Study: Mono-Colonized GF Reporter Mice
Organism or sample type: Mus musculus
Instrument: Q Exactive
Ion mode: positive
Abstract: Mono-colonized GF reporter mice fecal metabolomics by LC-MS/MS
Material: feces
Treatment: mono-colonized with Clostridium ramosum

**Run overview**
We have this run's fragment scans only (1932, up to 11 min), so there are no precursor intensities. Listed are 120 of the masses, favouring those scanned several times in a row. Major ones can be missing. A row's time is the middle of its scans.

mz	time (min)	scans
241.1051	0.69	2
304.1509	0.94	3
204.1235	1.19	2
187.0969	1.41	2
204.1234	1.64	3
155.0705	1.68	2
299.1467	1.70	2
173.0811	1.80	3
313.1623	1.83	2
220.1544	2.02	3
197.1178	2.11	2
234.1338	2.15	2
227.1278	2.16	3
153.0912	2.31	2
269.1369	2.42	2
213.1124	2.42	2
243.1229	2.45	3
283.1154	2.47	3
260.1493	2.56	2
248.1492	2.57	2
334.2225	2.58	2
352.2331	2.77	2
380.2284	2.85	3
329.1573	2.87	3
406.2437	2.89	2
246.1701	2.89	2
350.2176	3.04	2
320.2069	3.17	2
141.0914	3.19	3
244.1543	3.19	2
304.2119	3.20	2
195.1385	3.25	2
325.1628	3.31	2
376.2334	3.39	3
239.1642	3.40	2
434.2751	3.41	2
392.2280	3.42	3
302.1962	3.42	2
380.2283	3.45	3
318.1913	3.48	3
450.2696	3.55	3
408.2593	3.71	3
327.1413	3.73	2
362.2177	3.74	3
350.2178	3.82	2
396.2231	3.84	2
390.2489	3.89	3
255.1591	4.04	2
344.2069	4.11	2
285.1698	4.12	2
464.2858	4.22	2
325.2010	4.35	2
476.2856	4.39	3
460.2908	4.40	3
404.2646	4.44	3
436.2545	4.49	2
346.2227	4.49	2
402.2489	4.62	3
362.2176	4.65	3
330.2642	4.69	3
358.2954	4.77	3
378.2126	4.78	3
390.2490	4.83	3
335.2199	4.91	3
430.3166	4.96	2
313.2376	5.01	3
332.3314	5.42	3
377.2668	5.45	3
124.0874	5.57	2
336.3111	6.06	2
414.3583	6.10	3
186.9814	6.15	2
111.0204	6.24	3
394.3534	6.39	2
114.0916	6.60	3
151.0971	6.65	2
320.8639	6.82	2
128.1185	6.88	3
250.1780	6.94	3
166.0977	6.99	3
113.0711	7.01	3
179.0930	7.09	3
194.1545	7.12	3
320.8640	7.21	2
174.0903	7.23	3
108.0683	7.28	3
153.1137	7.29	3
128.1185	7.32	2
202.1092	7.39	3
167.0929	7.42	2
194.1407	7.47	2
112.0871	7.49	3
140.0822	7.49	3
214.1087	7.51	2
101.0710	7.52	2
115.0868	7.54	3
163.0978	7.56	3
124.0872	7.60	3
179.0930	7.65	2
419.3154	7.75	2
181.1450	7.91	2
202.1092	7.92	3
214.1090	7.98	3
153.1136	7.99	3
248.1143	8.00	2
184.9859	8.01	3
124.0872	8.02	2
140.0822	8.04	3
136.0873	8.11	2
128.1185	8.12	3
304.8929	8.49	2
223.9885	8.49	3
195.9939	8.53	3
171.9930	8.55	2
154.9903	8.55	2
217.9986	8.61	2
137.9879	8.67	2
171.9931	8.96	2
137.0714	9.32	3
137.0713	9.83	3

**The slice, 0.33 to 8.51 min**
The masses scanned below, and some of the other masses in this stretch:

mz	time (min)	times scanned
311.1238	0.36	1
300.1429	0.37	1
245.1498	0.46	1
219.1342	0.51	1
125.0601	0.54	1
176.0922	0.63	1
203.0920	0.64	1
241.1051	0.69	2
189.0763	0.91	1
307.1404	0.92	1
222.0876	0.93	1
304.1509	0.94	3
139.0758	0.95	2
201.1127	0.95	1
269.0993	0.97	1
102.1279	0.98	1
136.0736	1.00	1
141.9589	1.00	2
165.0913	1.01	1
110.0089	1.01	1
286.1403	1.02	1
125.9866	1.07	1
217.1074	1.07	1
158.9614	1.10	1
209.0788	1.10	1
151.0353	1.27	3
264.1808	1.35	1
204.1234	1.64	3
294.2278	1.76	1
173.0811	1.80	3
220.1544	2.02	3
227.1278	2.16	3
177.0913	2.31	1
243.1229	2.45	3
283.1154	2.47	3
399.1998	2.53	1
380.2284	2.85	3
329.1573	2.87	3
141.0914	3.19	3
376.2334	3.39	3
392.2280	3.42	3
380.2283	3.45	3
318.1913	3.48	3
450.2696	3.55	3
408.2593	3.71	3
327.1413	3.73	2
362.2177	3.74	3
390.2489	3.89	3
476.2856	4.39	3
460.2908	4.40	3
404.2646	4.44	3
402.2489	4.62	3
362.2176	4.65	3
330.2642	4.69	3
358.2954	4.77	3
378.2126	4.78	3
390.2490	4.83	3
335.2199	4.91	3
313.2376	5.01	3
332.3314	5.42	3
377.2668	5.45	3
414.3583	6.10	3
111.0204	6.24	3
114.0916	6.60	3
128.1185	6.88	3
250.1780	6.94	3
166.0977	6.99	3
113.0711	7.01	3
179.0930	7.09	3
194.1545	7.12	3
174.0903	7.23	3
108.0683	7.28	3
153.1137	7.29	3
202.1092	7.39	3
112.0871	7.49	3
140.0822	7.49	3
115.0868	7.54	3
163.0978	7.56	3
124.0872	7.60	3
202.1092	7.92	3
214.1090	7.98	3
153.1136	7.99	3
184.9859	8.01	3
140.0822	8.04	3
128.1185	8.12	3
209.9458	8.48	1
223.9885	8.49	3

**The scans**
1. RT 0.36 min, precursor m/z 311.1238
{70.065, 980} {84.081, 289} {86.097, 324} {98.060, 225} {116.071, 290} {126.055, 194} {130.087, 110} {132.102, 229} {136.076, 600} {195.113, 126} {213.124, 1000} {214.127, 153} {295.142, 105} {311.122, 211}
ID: Ion C14H19N2O6+, likely [M+H]+ of C14H18N2O6; structure open. Likely class: Carboxylic acids and derivatives.
Possible structures for C14H18N2O6 [M+H]+ (probability): tyrosylglutamic acid, NC(Cc1ccc(O)cc1)C(=O)NC(CCC(=O)O)C(=O)O (49%) | other (51%)
Annotated peaks: 311.122 = C14H19N2O6+ precursor | 213.124 = C10H17N2O3+ | 195.113 = C10H15N2O2+ | 136.076 = C8H10NO+ | 132.102 = C6H14NO2+ | 130.087 = C6H12NO2+ | 126.055 = C6H8NO2+ | 116.071 = C5H10NO2+ | 98.060 = C5H8NO+ | 86.097 = C5H12N+ | 84.081 = C5H10N+ | 70.065 = C4H8N+

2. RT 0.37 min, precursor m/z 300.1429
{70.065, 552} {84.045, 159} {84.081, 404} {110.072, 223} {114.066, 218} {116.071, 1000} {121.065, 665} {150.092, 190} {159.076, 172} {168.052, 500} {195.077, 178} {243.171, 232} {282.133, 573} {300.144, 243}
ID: Losses from the precursor: H2O to 282.133. Fragments with one fitting formula: 150.092 C9H12NO+, 121.065 C8H9O+, 116.071 C5H10NO2+, 114.066 C4H8N3O+, 110.072 C5H8N3+, 84.081 C5H10N+, 84.045 C4H6NO+, 70.065 C4H8N+. No confident formula. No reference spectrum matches.

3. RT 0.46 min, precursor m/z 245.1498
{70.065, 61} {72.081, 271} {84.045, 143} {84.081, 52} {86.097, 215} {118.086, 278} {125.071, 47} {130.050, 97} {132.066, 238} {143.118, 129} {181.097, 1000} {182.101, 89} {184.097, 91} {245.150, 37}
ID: Ion C11H21N2O4+, likely [M+H]+ of C11H20N2O4; structure open. Likely class: Carboxylic acids and derivatives.
Possible structures for C11H20N2O4 [M+H]+ (probability): CC(C)CC(N)C(=O)N1CC(O)CC1C(=O)O (8%) | isoleucyl-hydroxyproline, CCC(C)C(N)C(=O)N1CC(O)CC1C(=O)O (3%) | other (89%)
Annotated peaks: 245.150 = C11H21N2O4+ precursor | 184.097 = C9H14NO3+ | 181.097 = C9H13N2O2+ | 143.118 = C7H15N2O+ | 132.066 = C5H10NO3+ | 130.050 = C5H8NO3+ | 125.071 = C6H9N2O+ | 118.086 = C5H12NO2+ | 86.097 = C5H12N+ | 84.081 = C5H10N+ | 84.045 = C4H6NO+ | 72.081 = C4H10N+ | 70.065 = C4H8N+

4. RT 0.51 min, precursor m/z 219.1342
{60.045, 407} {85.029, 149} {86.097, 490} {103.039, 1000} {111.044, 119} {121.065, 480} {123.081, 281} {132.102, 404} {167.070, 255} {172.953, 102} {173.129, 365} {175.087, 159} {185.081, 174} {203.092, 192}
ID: Ion C9H19N2O4+, likely [M+H]+ of C9H18N2O4; structure open. Likely class: Carboxylic acids and derivatives.
Annotated peaks: 173.129 = C8H17N2O2+ | 132.102 = C6H14NO2+ | 121.065 = C8H9O+ | 111.044 = C6H7O2+ | 103.039 = C4H7O3+ | 86.097 = C5H12N+ | 85.029 = C4H5O2+ | 60.045 = C2H6NO+

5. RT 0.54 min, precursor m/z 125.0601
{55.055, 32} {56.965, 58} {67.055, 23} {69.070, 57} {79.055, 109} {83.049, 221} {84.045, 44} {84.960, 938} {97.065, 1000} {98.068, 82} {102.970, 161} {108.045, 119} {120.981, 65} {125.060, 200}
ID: Composition C7H9O2+; not identified further.
Annotated peaks: 125.060 = C7H9O2+ precursor | 97.065 = C6H9O+ | 83.049 = C5H7O+ | 79.055 = C6H7+ | 69.070 = C5H9+

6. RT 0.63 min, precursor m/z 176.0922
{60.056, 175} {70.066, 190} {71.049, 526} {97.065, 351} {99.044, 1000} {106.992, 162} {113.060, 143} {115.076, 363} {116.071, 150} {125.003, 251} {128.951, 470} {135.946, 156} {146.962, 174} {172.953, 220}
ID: Ion C7H14NO4+, likely [M+NH4]+ of C7H10O4; structure open.
Annotated peaks: 115.076 = C6H11O2+ | 113.060 = C6H9O2+ | 99.044 = C5H7O2+ | 97.065 = C6H9O+ | 71.049 = C4H7O+

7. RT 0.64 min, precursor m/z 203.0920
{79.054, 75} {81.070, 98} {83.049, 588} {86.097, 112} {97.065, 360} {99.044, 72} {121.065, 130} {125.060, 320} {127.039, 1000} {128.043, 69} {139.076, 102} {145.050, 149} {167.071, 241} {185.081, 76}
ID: The ion is best explained as C9H15O5+.
Annotated peaks: 185.081 = C9H13O4+ | 167.071 = C9H11O3+ | 145.050 = C6H9O4+ | 139.076 = C8H11O2+ | 127.039 = C6H7O3+ | 125.060 = C7H9O2+ | 121.065 = C8H9O+ | 99.044 = C5H7O2+ | 97.065 = C6H9O+ | 83.049 = C5H7O+ | 81.070 = C6H9+ | 79.054 = C6H7+

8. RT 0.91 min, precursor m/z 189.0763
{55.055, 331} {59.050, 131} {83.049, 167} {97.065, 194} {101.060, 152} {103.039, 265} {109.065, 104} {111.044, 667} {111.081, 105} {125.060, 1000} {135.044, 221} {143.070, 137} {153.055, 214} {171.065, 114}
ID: Composition C8H13O5+; not identified further.
Annotated peaks: 171.065 = C8H11O4+ | 153.055 = C8H9O3+ | 143.070 = C7H11O3+ | 135.044 = C8H7O2+ | 125.060 = C7H9O2+ | 111.081 = C7H11O+ | 111.044 = C6H7O2+ | 109.065 = C7H9O+ | 103.039 = C4H7O3+ | 101.060 = C5H9O2+ | 97.065 = C6H9O+ | 83.049 = C5H7O+ | 59.050 = C3H7O+ | 55.055 = C4H7+

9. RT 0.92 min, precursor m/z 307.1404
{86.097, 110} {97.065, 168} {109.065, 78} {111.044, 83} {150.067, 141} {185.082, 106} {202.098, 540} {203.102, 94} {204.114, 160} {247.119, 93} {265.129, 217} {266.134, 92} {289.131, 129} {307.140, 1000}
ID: Best ion formula, uncertain: C14H19N4O4+.
Possible structures for C14H18N4O4 [M+H]+ (probability): N-(4-acetamido-3-nitro-2-pyrrolidin-1-ylphenyl)acetamide, CC(=O)Nc1ccc(NC(C)=O)c([N+](=O)[O-])c1N1CCCC1 (30%) | other (70%)
Annotated peaks: 307.140 = C14H19N4O4+ precursor | 289.131 = C14H17N4O3+ | 265.129 = C12H17N4O3+ | 247.119 = C12H15N4O2+ | 204.114 = C11H14N3O+ | 202.098 = C11H12N3O+ | 150.067 = C7H8N3O+ | 111.044 = C6H7O2+ | 109.065 = C7H9O+ | 97.065 = C6H9O+ | 86.097 = C5H12N+

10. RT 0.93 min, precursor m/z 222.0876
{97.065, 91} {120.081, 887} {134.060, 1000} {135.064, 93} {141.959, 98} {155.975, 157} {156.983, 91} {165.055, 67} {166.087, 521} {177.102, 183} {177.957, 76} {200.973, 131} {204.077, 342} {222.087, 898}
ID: Best ion formula, uncertain: C10H12N3O3+.
Annotated peaks: 222.087 = C10H12N3O3+ precursor | 204.077 = C10H10N3O2+ | 166.087 = C9H12NO2+ | 165.055 = C9H9O3+ | 134.060 = C8H8NO+ | 120.081 = C8H10N+ | 97.065 = C6H9O+

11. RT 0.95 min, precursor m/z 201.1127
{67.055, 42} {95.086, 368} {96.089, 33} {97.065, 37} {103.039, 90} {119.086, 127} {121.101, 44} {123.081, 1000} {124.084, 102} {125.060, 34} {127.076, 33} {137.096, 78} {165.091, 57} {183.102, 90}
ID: Ion C10H17O4+, likely [M+H]+ of C10H16O4; structure open.
Annotated peaks: 183.102 = C10H15O3+ | 165.091 = C10H13O2+ | 137.096 = C9H13O+ | 119.086 = C9H11+ | 103.039 = C4H7O3+ | 95.086 = C7H11+ | 67.055 = C5H7+

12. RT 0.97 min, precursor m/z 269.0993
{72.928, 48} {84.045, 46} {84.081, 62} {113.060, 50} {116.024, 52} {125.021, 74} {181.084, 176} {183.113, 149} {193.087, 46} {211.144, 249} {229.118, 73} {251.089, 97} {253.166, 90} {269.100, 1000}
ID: Losses from the precursor: H2O to 251.089. Fragments with one fitting formula: 113.060 C6H9O2+, 84.081 C5H10N+, 84.045 C4H6NO+. No confident formula. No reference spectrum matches.

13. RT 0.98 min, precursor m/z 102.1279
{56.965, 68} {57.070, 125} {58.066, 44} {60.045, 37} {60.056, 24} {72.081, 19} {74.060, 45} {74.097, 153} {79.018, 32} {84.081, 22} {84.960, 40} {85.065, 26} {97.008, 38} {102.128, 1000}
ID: Ion C6H16N+, likely [M+H]+ of C6H15N; structure open. Likely class: Organonitrogen compounds.
Possible structures for C6H15N [M+H]+ (probability): Triethylamine, CCN(CC)CC (43%) | other (57%)
Annotated peaks: 102.128 = C6H16N+ precursor | 74.097 = C4H12N+ | 72.081 = C4H10N+ | 58.066 = C3H8N+ | 57.070 = C4H9+

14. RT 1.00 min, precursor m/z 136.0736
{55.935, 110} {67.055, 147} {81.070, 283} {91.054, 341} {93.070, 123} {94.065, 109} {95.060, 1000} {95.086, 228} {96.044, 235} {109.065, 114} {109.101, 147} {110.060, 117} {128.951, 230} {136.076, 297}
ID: Best ion formula, uncertain: C8H10NO+.

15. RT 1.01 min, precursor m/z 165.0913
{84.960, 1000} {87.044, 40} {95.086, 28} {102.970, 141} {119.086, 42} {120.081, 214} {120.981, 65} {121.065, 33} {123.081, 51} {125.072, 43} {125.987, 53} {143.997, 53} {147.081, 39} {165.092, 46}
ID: Fragments with one fitting formula: 120.081 C8H10N+. No confident formula. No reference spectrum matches.

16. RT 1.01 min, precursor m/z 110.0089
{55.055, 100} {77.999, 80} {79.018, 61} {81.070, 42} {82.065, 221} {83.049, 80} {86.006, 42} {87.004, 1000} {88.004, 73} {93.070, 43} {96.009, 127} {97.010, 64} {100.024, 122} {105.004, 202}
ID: Probably not a sample metabolite as such: magnesium adduct ion, MgC3H4NO2+.

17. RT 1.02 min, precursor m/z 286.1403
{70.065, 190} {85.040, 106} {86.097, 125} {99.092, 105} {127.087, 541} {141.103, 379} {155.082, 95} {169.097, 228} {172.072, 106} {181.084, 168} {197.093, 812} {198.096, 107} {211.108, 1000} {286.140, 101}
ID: Ion C12H20N3O5+, likely [M+H]+ of C12H19N3O5; structure open. Likely class: Carboxylic acids and derivatives.
Annotated peaks: 286.140 = C12H20N3O5+ precursor | 211.108 = C10H15N2O3+ | 197.093 = C9H13N2O3+ | 181.084 = C8H11N3O2+• | 172.072 = C6H10N3O3+ | 169.097 = C8H13N2O2+ | 155.082 = C7H11N2O2+ | 141.103 = C7H13N2O+ | 127.087 = C6H11N2O+ | 99.092 = C5H11N2+ | 86.097 = C5H12N+ | 85.040 = C3H5N2O+ | 70.065 = C4H8N+

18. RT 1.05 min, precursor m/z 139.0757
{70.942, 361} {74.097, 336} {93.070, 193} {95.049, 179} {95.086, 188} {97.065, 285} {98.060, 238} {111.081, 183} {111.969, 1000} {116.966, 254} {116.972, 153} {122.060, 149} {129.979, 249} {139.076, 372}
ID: Composition C8H11O2+; not identified further. This scan alone may not settle the call. Much of the strong signal is not assigned to this ion.

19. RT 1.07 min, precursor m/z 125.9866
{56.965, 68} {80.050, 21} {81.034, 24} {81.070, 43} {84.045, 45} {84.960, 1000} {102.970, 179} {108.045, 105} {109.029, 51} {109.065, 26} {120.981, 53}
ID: Probably not a sample metabolite as such: calcium adduct ion, CaC3H4NO2+.

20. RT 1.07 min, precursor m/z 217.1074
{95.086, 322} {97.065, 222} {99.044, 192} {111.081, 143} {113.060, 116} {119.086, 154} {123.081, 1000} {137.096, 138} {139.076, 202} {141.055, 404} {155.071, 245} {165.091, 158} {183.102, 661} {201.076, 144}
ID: Ion C10H17O5+, likely [M+H]+ of C10H16O5; structure open.
Annotated peaks: 201.076 = C9H13O5+ | 155.071 = C8H11O3+ | 141.055 = C7H9O3+ | 139.076 = C8H11O2+ | 137.096 = C9H13O+ | 119.086 = C9H11+ | 113.060 = C6H9O2+ | 111.081 = C7H11O+ | 99.044 = C5H7O2+ | 97.065 = C6H9O+ | 95.086 = C7H11+

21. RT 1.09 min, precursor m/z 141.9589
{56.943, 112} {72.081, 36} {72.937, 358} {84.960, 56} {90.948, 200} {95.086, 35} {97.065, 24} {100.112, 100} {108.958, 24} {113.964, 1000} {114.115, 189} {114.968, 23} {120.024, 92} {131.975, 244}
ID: Reads as inorganic or metal-containing ion.

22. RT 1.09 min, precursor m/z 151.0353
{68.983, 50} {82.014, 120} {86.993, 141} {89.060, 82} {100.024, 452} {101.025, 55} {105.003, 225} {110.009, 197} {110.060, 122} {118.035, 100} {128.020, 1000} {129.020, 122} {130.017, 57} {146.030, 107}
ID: Probably not a sample metabolite as such: magnesium adduct ion, MgC5H7N2O2+.

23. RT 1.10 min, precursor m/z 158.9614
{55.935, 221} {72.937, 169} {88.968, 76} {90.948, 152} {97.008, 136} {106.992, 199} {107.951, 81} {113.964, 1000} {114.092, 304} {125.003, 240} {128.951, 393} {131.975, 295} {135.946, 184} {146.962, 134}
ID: Reads as salt cluster ion.

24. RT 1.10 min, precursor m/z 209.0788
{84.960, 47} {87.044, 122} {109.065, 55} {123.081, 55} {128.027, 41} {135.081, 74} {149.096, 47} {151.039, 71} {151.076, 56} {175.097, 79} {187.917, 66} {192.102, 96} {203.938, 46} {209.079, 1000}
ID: Best ion formula, uncertain: C9H14NaO4+. This scan alone may not settle the call.

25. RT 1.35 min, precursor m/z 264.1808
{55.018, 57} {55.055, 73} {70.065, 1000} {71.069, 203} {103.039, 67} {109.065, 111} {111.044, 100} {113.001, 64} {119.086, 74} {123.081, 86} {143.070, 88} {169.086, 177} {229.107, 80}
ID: Best ion formula, uncertain: C12H26NO5+. Another ion of the same compound would help confirm this.
Annotated peaks: 169.086 = C9H13O3+ | 143.070 = C7H11O3+ | 119.086 = C9H11+ | 111.044 = C6H7O2+ | 109.065 = C7H9O+ | 103.039 = C4H7O3+ | 70.065 = C4H8N+ | 55.055 = C4H7+ | 55.018 = C3H3O+

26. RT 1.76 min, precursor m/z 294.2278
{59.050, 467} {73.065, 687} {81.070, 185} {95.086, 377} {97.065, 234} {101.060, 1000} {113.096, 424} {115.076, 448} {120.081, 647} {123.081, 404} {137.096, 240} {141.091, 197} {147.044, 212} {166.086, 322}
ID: Composition C14H32NO5+; not identified further.
Annotated peaks: 141.091 = C8H13O2+ | 137.096 = C9H13O+ | 115.076 = C6H11O2+ | 113.096 = C7H13O+ | 101.060 = C5H9O2+ | 97.065 = C6H9O+ | 95.086 = C7H11+ | 81.070 = C6H9+ | 73.065 = C4H9O+ | 59.050 = C3H7O+

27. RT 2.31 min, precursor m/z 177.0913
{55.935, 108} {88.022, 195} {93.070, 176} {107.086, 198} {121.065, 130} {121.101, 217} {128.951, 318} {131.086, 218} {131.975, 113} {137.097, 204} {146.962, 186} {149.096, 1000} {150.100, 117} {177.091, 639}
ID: Composition C11H13O2+; not identified further.
Annotated peaks: 177.091 = C11H13O2+ precursor | 149.096 = C10H13O+ | 131.086 = C10H11+ | 121.065 = C8H9O+ | 107.086 = C8H11+ | 93.070 = C7H9+

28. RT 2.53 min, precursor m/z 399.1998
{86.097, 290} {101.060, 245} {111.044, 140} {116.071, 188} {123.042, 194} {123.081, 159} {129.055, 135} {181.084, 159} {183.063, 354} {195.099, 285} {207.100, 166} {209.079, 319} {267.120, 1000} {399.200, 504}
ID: Fragments with one fitting formula: 129.055 C6H9O3+, 116.071 C5H10NO2+, 111.044 C6H7O2+, 101.060 C5H9O2+, 86.097 C5H12N+. No confident formula. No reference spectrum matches.

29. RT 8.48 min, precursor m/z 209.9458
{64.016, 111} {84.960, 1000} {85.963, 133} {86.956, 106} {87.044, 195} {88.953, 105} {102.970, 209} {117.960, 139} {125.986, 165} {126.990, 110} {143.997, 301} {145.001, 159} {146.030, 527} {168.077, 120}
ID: No confident formula. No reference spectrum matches.

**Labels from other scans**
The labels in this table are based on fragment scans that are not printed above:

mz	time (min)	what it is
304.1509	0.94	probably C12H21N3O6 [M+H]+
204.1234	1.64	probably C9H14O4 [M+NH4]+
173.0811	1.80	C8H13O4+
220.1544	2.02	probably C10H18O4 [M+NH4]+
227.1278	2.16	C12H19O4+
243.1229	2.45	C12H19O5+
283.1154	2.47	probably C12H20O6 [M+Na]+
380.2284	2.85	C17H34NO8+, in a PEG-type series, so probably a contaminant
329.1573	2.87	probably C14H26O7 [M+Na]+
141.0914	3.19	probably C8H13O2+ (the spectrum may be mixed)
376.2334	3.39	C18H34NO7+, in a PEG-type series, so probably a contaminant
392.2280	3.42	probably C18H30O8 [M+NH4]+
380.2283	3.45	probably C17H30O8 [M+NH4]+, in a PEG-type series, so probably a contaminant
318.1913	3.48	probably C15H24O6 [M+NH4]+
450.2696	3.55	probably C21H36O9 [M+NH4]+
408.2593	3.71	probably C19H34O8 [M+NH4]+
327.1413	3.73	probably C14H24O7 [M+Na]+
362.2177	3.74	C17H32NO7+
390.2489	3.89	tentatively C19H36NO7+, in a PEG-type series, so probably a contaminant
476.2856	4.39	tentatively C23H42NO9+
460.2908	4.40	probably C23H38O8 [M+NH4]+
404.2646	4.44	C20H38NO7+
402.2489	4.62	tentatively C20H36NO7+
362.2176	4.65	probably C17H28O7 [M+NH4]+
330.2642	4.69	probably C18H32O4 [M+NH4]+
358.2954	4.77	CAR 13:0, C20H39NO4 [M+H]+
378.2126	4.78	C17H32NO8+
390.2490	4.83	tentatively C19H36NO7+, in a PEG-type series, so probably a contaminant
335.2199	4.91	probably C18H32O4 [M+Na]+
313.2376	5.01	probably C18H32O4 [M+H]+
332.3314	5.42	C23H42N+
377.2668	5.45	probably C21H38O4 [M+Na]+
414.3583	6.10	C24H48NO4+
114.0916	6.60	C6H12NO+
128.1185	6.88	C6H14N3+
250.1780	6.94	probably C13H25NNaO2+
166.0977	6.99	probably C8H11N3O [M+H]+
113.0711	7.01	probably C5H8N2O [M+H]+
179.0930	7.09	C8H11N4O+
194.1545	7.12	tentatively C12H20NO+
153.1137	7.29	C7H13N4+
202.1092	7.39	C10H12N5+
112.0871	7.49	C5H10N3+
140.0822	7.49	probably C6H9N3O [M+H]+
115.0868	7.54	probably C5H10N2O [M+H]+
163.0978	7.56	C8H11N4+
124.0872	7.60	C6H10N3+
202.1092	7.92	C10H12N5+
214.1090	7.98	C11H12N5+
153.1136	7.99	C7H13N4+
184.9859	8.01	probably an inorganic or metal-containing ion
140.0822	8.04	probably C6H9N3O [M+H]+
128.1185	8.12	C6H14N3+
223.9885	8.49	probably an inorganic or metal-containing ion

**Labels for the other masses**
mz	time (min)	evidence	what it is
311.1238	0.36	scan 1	probably C14H18N2O6 [M+H]+
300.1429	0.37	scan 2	unlabelled
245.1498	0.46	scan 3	probably C11H20N2O4 [M+H]+
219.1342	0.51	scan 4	probably C9H18N2O4 [M+H]+
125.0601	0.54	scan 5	C7H9O2+
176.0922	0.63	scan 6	probably C7H10O4 [M+NH4]+
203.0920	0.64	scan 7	C9H15O5+
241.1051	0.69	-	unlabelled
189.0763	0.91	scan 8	C8H13O5+
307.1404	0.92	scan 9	tentatively C14H19N4O4+
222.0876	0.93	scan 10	tentatively C10H12N3O3+
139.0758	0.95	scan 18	probably C8H11O2+ (the spectrum may be mixed)
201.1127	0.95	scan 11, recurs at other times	probably C10H16O4 [M+H]+ (perhaps background, or a peak's tail)
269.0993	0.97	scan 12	unlabelled
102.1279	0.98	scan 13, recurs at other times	probably C6H15N [M+H]+ (perhaps background, or a peak's tail)
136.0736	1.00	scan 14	tentatively C8H10NO+
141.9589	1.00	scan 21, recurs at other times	probably an inorganic or metal-containing ion (perhaps background, or a peak's tail)
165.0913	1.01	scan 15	unlabelled
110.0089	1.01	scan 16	probably a magnesium adduct ion
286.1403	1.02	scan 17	probably C12H19N3O5 [M+H]+
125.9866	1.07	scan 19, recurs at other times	probably a calcium adduct ion (perhaps background, or a peak's tail)
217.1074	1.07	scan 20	probably C10H16O5 [M+H]+
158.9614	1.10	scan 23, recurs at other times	probably a salt cluster ion (perhaps background, or a peak's tail)
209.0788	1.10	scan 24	tentatively C9H14NaO4+
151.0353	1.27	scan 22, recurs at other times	probably a magnesium adduct ion (perhaps background, or a peak's tail)
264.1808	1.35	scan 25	tentatively C12H26NO5+
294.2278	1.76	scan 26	C14H32NO5+
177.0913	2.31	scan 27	C11H13O2+
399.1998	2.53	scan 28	unlabelled
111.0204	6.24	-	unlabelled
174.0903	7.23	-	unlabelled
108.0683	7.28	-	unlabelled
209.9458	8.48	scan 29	unlabelled